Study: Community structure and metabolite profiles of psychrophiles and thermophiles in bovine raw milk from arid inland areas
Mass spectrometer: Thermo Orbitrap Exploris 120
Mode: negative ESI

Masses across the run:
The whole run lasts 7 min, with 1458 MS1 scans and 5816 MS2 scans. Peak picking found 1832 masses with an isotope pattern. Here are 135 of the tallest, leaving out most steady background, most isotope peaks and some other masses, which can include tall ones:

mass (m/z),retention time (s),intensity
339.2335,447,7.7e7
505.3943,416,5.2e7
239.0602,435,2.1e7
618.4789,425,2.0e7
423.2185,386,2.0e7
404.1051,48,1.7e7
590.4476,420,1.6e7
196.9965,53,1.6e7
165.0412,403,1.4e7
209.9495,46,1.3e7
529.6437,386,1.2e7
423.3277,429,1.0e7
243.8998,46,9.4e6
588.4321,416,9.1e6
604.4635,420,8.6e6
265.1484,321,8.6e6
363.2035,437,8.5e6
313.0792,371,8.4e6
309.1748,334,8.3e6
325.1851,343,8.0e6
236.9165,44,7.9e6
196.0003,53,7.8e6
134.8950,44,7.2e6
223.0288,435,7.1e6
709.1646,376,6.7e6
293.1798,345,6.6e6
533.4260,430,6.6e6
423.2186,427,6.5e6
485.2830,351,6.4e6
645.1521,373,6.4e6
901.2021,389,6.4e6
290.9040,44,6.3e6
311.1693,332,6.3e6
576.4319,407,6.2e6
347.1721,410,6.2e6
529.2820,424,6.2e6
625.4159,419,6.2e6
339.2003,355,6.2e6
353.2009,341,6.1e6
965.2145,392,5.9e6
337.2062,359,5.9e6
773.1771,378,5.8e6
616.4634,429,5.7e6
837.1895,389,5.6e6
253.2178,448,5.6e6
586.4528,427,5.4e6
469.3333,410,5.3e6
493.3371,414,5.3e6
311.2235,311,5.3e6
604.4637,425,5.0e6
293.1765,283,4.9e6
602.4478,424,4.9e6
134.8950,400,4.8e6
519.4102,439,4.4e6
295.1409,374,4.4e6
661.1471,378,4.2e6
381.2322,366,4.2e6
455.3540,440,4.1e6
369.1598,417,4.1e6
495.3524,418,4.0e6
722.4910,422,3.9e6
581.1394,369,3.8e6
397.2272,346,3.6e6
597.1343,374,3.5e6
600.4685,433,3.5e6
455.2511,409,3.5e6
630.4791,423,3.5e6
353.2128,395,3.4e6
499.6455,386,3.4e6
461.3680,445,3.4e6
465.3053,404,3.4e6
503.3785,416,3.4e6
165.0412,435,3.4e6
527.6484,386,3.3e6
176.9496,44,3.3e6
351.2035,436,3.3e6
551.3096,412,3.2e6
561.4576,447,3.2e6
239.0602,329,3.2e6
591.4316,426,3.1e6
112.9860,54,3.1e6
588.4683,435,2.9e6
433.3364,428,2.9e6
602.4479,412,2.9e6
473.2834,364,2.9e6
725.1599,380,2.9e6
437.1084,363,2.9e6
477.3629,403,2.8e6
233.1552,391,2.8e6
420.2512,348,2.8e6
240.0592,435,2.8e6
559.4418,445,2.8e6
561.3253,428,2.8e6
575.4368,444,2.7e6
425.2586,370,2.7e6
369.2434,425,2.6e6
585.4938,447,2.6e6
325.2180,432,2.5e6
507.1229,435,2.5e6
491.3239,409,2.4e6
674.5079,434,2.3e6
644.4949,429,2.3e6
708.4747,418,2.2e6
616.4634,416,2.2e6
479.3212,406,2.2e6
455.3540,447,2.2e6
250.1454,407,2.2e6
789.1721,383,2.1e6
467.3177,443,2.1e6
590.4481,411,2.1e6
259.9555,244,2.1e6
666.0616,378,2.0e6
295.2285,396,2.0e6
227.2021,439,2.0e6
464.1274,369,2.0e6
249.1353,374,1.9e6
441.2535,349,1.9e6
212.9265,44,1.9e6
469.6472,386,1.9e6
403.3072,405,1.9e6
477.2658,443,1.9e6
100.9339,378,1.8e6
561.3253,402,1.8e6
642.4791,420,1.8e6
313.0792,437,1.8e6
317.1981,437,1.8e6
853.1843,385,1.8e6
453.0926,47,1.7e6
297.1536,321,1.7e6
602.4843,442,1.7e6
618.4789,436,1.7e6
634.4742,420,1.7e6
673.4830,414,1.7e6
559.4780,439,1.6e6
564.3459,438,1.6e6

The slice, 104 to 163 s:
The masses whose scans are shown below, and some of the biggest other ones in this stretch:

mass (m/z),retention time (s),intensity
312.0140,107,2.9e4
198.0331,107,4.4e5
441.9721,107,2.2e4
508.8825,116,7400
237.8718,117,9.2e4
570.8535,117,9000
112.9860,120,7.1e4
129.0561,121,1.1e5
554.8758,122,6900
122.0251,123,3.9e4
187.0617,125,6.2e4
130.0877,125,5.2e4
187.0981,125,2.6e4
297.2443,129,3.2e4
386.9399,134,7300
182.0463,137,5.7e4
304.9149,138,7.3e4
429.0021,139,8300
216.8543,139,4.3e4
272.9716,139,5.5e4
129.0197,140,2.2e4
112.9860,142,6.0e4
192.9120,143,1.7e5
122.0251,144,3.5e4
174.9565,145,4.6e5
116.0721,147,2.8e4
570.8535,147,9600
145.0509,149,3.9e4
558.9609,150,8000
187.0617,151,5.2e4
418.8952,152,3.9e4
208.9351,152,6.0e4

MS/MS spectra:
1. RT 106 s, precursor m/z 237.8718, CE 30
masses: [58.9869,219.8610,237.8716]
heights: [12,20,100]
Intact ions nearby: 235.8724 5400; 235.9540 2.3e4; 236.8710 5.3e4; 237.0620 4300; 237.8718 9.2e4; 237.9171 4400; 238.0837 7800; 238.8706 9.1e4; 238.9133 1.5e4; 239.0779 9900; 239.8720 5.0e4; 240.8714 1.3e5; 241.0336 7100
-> Reads as inorganic or metal-containing ion. This scan alone may not settle the call. (p = 0.78)

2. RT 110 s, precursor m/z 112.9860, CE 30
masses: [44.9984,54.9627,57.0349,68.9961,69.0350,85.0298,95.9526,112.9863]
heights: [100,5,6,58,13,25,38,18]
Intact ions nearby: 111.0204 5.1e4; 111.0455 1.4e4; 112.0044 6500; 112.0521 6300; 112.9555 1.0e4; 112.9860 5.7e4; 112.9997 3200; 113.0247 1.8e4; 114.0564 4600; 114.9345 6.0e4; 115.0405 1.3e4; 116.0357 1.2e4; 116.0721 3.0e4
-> The ion is C2F3O2-. Much of the strong signal is not assigned to this ion.

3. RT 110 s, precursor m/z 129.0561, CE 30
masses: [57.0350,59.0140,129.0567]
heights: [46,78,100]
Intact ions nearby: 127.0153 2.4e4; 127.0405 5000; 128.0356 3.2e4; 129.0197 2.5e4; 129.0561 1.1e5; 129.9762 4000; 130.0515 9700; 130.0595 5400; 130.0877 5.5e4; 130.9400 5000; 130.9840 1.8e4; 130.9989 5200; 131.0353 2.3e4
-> C6H9O3-; most likely C6H10O3 as [M-H]-. No structure assigned. (p = 0.90).
Ranked candidates for C6H10O3 [M-H]-:
4-Acetylbutyric acid, CC(=O)CCCC(=O)O 0.13
2-hydroxy-5-oxohexanal, CC(=O)CCC(O)C=O 0.07
6-hydroxyhexane-2,4-dione, CC(=O)CC(=O)CCO 0.04
not listed 0.76
Annotated peaks:
129.0567 C6H9O3- (precursor)
59.0140 C2H3O2- (C4H6O lost)
57.0350 C3H5O- (C3H4O2 lost)

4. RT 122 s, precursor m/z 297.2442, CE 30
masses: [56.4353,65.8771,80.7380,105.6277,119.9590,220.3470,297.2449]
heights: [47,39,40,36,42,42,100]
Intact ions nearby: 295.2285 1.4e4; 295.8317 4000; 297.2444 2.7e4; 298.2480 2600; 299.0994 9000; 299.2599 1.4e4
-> The ion is C18H33O3-. This scan alone may not settle the call. Much of the strong signal is not assigned to this ion.

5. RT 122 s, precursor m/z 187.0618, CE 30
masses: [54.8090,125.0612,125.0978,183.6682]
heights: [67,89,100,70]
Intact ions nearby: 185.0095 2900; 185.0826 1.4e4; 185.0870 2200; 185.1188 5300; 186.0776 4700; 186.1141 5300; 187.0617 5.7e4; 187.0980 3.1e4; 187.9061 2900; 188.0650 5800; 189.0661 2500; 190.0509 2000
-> Ion formula probably C8H11O5-. Much of the strong signal is not assigned to this ion.

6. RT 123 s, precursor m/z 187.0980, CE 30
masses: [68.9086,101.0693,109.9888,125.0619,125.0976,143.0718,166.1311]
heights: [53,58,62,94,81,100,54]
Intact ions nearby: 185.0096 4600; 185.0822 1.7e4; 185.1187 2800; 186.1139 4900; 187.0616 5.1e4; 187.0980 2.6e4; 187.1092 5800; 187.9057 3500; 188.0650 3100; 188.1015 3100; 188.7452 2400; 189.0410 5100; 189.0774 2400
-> C9H15O4-; most likely C9H16O4 as [M-H]-. No structure assigned. (p = 0.73) The spectrum may be mixed.
Annotated peaks:
143.0718 C7H11O3- (C2H4O lost)
125.0976 C8H13O- (CH2O3 lost)
125.0619 C7H9O2- (C2H6O2 lost)

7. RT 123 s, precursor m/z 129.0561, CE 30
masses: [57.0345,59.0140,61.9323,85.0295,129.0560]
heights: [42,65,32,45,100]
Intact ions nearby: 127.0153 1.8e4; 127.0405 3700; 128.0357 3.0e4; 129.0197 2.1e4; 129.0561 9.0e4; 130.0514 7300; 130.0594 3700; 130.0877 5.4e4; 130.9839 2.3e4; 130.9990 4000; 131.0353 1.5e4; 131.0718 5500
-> C6H9O3-; most likely C6H10O3 as [M-H]-. No structure assigned. (p = 0.72).
Annotated peaks:
129.0560 C6H9O3- (precursor)
85.0295 C4H5O2- (C2H4O lost)
59.0140 C2H3O2- (C4H6O lost)
57.0345 C3H5O- (C3H4O2 lost)

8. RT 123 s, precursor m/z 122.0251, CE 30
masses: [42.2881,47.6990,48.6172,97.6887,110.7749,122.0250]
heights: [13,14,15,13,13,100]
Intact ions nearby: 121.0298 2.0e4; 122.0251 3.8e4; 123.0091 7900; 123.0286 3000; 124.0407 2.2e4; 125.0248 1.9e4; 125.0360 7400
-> Ion formula probably C6H4NO2-. This scan alone may not settle the call.

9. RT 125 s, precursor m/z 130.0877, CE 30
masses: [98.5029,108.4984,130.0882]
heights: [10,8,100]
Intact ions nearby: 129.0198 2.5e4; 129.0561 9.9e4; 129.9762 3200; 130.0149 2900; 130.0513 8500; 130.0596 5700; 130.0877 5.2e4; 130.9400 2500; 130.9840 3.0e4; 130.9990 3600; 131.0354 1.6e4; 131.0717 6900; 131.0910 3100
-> The ion is C6H12NO2-. This scan alone may not settle the call.

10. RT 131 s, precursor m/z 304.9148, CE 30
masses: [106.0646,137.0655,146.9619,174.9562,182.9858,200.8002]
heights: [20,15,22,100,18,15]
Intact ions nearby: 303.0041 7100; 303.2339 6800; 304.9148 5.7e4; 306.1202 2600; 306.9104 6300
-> Reads as inorganic or metal-containing ion. (p = 0.65)

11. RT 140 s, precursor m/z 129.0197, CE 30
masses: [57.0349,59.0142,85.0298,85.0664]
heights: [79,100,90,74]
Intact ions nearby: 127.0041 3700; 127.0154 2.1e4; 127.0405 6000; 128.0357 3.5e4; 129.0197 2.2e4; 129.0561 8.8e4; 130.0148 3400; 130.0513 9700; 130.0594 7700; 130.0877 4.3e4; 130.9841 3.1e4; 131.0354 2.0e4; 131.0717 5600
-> C5H5O4-; most likely C5H6O4 as [M-H]-. No structure assigned. (p = 0.98).
Ranked candidates for C5H6O4 [M-H]-:
Itaconic acid, C=C(CC(=O)O)C(=O)O 0.12
Acetylpyruvic acid, CC(=O)CC(=O)C(=O)O 0.09
3-hydroxy-3-methyloxolane-2,5-dione, CC1(O)CC(=O)OC1=O 0.04
O=C1CCC(C(=O)O)O1 0.04
not listed 0.71
Annotated peaks:
85.0298 C4H5O2- (CO2 lost)
59.0142 C2H3O2- (C3H2O2 lost)
57.0349 C3H5O- (C2O3 lost)

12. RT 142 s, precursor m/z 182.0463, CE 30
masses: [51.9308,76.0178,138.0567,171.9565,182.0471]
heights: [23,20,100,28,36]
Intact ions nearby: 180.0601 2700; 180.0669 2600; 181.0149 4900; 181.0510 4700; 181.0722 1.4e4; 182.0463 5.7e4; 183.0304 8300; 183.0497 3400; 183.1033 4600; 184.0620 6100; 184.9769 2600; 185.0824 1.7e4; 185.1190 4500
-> C8H8NO4-; most likely C8H9NO4 as [M-H]-. No structure assigned. (p = 0.94).
Annotated peaks:
182.0471 C8H8NO4- (precursor)
138.0567 C7H8NO2- (CO2 lost)

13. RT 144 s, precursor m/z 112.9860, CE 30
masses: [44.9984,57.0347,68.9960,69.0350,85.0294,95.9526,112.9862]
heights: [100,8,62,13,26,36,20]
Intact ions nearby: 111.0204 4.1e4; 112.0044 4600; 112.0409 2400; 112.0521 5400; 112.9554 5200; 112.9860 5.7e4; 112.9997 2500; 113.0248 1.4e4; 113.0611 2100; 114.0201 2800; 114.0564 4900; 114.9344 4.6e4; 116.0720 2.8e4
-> The ion is C2F3O2-. Much of the strong signal is not assigned to this ion.

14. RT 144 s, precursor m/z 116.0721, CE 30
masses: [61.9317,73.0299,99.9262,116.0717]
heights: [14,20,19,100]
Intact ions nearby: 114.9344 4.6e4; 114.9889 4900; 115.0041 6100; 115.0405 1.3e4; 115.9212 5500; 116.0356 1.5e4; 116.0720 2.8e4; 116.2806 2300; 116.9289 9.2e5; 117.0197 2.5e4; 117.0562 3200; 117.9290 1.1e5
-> C5H10NO2-; most likely C5H11NO2 as [M-H]-. No structure assigned.

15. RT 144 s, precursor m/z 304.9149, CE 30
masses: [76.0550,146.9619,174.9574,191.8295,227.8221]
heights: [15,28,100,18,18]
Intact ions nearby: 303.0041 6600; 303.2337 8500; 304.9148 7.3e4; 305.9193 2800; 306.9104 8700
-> Reads as inorganic or metal-containing ion. (p = 0.65)

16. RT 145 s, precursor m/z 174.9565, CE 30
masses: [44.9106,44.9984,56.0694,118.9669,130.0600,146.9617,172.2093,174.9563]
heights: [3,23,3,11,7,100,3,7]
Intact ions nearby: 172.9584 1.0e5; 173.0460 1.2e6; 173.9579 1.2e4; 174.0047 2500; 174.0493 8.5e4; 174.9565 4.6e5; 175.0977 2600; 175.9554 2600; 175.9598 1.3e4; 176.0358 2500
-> Reads as inorganic or metal-containing ion. This scan alone may not settle the call. (p = 0.78)

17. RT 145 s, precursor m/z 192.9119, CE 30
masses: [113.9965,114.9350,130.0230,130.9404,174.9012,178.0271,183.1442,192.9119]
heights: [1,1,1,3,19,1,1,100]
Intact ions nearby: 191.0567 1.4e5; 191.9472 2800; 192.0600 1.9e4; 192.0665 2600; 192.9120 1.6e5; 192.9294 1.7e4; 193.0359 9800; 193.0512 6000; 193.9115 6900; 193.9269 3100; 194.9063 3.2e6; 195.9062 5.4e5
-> Reads as inorganic or metal-containing ion. (p = 0.80)

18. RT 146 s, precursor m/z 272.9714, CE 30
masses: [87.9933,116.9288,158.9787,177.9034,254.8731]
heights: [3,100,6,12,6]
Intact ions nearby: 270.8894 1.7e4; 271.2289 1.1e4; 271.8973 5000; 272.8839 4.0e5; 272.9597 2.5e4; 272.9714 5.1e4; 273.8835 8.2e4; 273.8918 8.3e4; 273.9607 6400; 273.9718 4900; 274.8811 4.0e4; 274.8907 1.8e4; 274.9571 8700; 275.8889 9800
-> Reads as inorganic or metal-containing ion. (p = 0.80) The spectrum may be mixed.

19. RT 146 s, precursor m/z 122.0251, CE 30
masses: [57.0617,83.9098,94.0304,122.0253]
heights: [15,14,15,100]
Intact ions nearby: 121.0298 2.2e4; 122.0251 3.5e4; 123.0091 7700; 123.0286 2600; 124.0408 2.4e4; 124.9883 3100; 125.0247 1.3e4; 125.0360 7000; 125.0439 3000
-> C6H4NO2-; most likely C6H5NO2 as [M-H]-. No structure assigned.

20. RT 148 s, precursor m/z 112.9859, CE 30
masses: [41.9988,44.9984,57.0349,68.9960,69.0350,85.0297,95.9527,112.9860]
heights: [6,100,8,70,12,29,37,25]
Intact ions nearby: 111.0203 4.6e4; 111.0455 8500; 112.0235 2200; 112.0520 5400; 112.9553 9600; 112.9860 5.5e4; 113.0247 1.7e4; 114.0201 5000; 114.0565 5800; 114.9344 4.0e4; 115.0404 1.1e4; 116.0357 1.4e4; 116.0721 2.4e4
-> The ion is C2F3O2-. Much of the strong signal is not assigned to this ion.

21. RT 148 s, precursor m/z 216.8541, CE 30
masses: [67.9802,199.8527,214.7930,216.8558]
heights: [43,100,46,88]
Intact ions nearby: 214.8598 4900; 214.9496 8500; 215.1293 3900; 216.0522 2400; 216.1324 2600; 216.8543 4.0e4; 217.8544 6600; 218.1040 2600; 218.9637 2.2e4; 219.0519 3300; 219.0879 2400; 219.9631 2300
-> Reads as inorganic or metal-containing ion. This scan alone may not settle the call. (p = 0.78)

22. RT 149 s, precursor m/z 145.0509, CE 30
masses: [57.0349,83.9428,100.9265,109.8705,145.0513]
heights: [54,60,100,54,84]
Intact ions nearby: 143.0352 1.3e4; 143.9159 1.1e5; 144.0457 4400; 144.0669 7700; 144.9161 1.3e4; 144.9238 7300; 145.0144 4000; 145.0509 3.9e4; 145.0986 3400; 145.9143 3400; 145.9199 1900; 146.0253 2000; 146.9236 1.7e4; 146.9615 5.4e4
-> The ion is C6H9O4-. Much of the strong signal is not assigned to this ion.

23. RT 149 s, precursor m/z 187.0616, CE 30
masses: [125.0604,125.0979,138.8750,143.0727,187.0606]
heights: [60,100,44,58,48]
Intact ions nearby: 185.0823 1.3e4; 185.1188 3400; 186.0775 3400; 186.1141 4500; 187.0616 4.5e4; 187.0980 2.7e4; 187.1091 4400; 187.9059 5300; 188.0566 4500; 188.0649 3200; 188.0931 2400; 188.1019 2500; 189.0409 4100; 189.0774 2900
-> Ion formula probably C8H11O5-. This scan alone may not settle the call.

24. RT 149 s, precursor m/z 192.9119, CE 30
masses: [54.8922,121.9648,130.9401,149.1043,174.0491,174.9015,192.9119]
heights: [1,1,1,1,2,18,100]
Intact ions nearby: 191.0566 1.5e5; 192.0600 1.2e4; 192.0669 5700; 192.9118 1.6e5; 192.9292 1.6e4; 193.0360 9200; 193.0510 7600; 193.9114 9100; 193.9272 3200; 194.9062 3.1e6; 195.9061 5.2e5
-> Reads as inorganic or metal-containing ion. (p = 0.80)

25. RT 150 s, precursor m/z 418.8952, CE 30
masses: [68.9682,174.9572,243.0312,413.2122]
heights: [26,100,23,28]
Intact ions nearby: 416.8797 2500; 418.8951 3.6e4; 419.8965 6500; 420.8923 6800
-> Reads as inorganic or metal-containing ion. (p = 0.65)

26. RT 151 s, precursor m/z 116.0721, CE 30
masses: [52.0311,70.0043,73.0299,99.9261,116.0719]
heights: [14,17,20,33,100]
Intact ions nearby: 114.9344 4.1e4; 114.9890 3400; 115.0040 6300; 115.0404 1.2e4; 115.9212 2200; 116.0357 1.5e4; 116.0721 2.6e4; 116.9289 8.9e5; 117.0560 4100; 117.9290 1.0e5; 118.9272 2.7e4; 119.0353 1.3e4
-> C5H10NO2-; most likely C5H11NO2 as [M-H]-. No structure assigned.

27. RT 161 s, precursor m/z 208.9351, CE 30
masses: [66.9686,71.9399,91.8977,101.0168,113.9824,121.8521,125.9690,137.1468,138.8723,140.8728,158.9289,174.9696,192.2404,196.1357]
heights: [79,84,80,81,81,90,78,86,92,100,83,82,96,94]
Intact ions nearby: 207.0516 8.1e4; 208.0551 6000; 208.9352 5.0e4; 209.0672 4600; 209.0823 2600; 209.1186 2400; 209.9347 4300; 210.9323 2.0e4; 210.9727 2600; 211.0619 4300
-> Reads as inorganic or metal-containing ion. (p = 0.65)

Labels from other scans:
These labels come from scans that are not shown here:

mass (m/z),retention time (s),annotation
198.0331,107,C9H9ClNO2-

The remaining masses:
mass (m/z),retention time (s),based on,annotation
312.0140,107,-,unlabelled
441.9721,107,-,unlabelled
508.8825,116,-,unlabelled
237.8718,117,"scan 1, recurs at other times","probably an inorganic or metal-containing ion (perhaps background, or a peak's tail)"
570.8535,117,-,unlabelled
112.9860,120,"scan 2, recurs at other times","probably C2F3O2- (the spectrum may be mixed) (perhaps background, or a peak's tail)"
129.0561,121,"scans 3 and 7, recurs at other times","probably C6H10O3 [M-H]- (perhaps background, or a peak's tail)"
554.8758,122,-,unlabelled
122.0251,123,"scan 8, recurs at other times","tentatively C6H4NO2- (perhaps background, or a peak's tail)"
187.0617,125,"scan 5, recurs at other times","tentatively C8H11O5- (the spectrum may be mixed) (perhaps background, or a peak's tail)"
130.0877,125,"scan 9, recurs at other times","probably C6H12NO2- (perhaps background, or a peak's tail)"
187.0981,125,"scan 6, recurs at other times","probably C9H16O4 [M-H]- (the spectrum may be mixed) (perhaps background, or a peak's tail)"
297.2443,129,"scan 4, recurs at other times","probably C18H33O3- (the spectrum may be mixed) (perhaps background, or a peak's tail)"
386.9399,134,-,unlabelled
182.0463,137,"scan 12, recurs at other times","probably C8H9NO4 [M-H]- (perhaps background, or a peak's tail)"
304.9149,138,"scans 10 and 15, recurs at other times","probably an inorganic or metal-containing ion (perhaps background, or a peak's tail)"
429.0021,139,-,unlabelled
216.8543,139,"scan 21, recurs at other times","probably an inorganic or metal-containing ion (perhaps background, or a peak's tail)"
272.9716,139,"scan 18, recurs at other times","probably an inorganic or metal-containing ion (perhaps background, or a peak's tail)"
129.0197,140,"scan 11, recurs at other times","probably C5H6O4 [M-H]- (perhaps background, or a peak's tail)"
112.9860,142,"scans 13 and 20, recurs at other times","probably C2F3O2- (the spectrum may be mixed) (perhaps background, or a peak's tail)"
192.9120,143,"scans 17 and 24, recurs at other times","probably an inorganic or metal-containing ion (perhaps background, or a peak's tail)"
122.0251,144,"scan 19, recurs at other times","probably C6H5NO2 [M-H]- (perhaps background, or a peak's tail)"
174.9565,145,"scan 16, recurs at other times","probably an inorganic or metal-containing ion (perhaps background, or a peak's tail)"
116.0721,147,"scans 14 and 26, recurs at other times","probably C5H11NO2 [M-H]- (perhaps background, or a peak's tail)"
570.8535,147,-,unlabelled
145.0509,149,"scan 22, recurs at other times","probably C6H9O4- (the spectrum may be mixed) (perhaps background, or a peak's tail)"
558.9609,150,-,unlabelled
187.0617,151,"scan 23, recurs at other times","tentatively C8H11O5- (perhaps background, or a peak's tail)"
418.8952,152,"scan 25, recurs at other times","probably an inorganic or metal-containing ion (perhaps background, or a peak's tail)"
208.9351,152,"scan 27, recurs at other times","probably an inorganic or metal-containing ion (perhaps background, or a peak's tail)"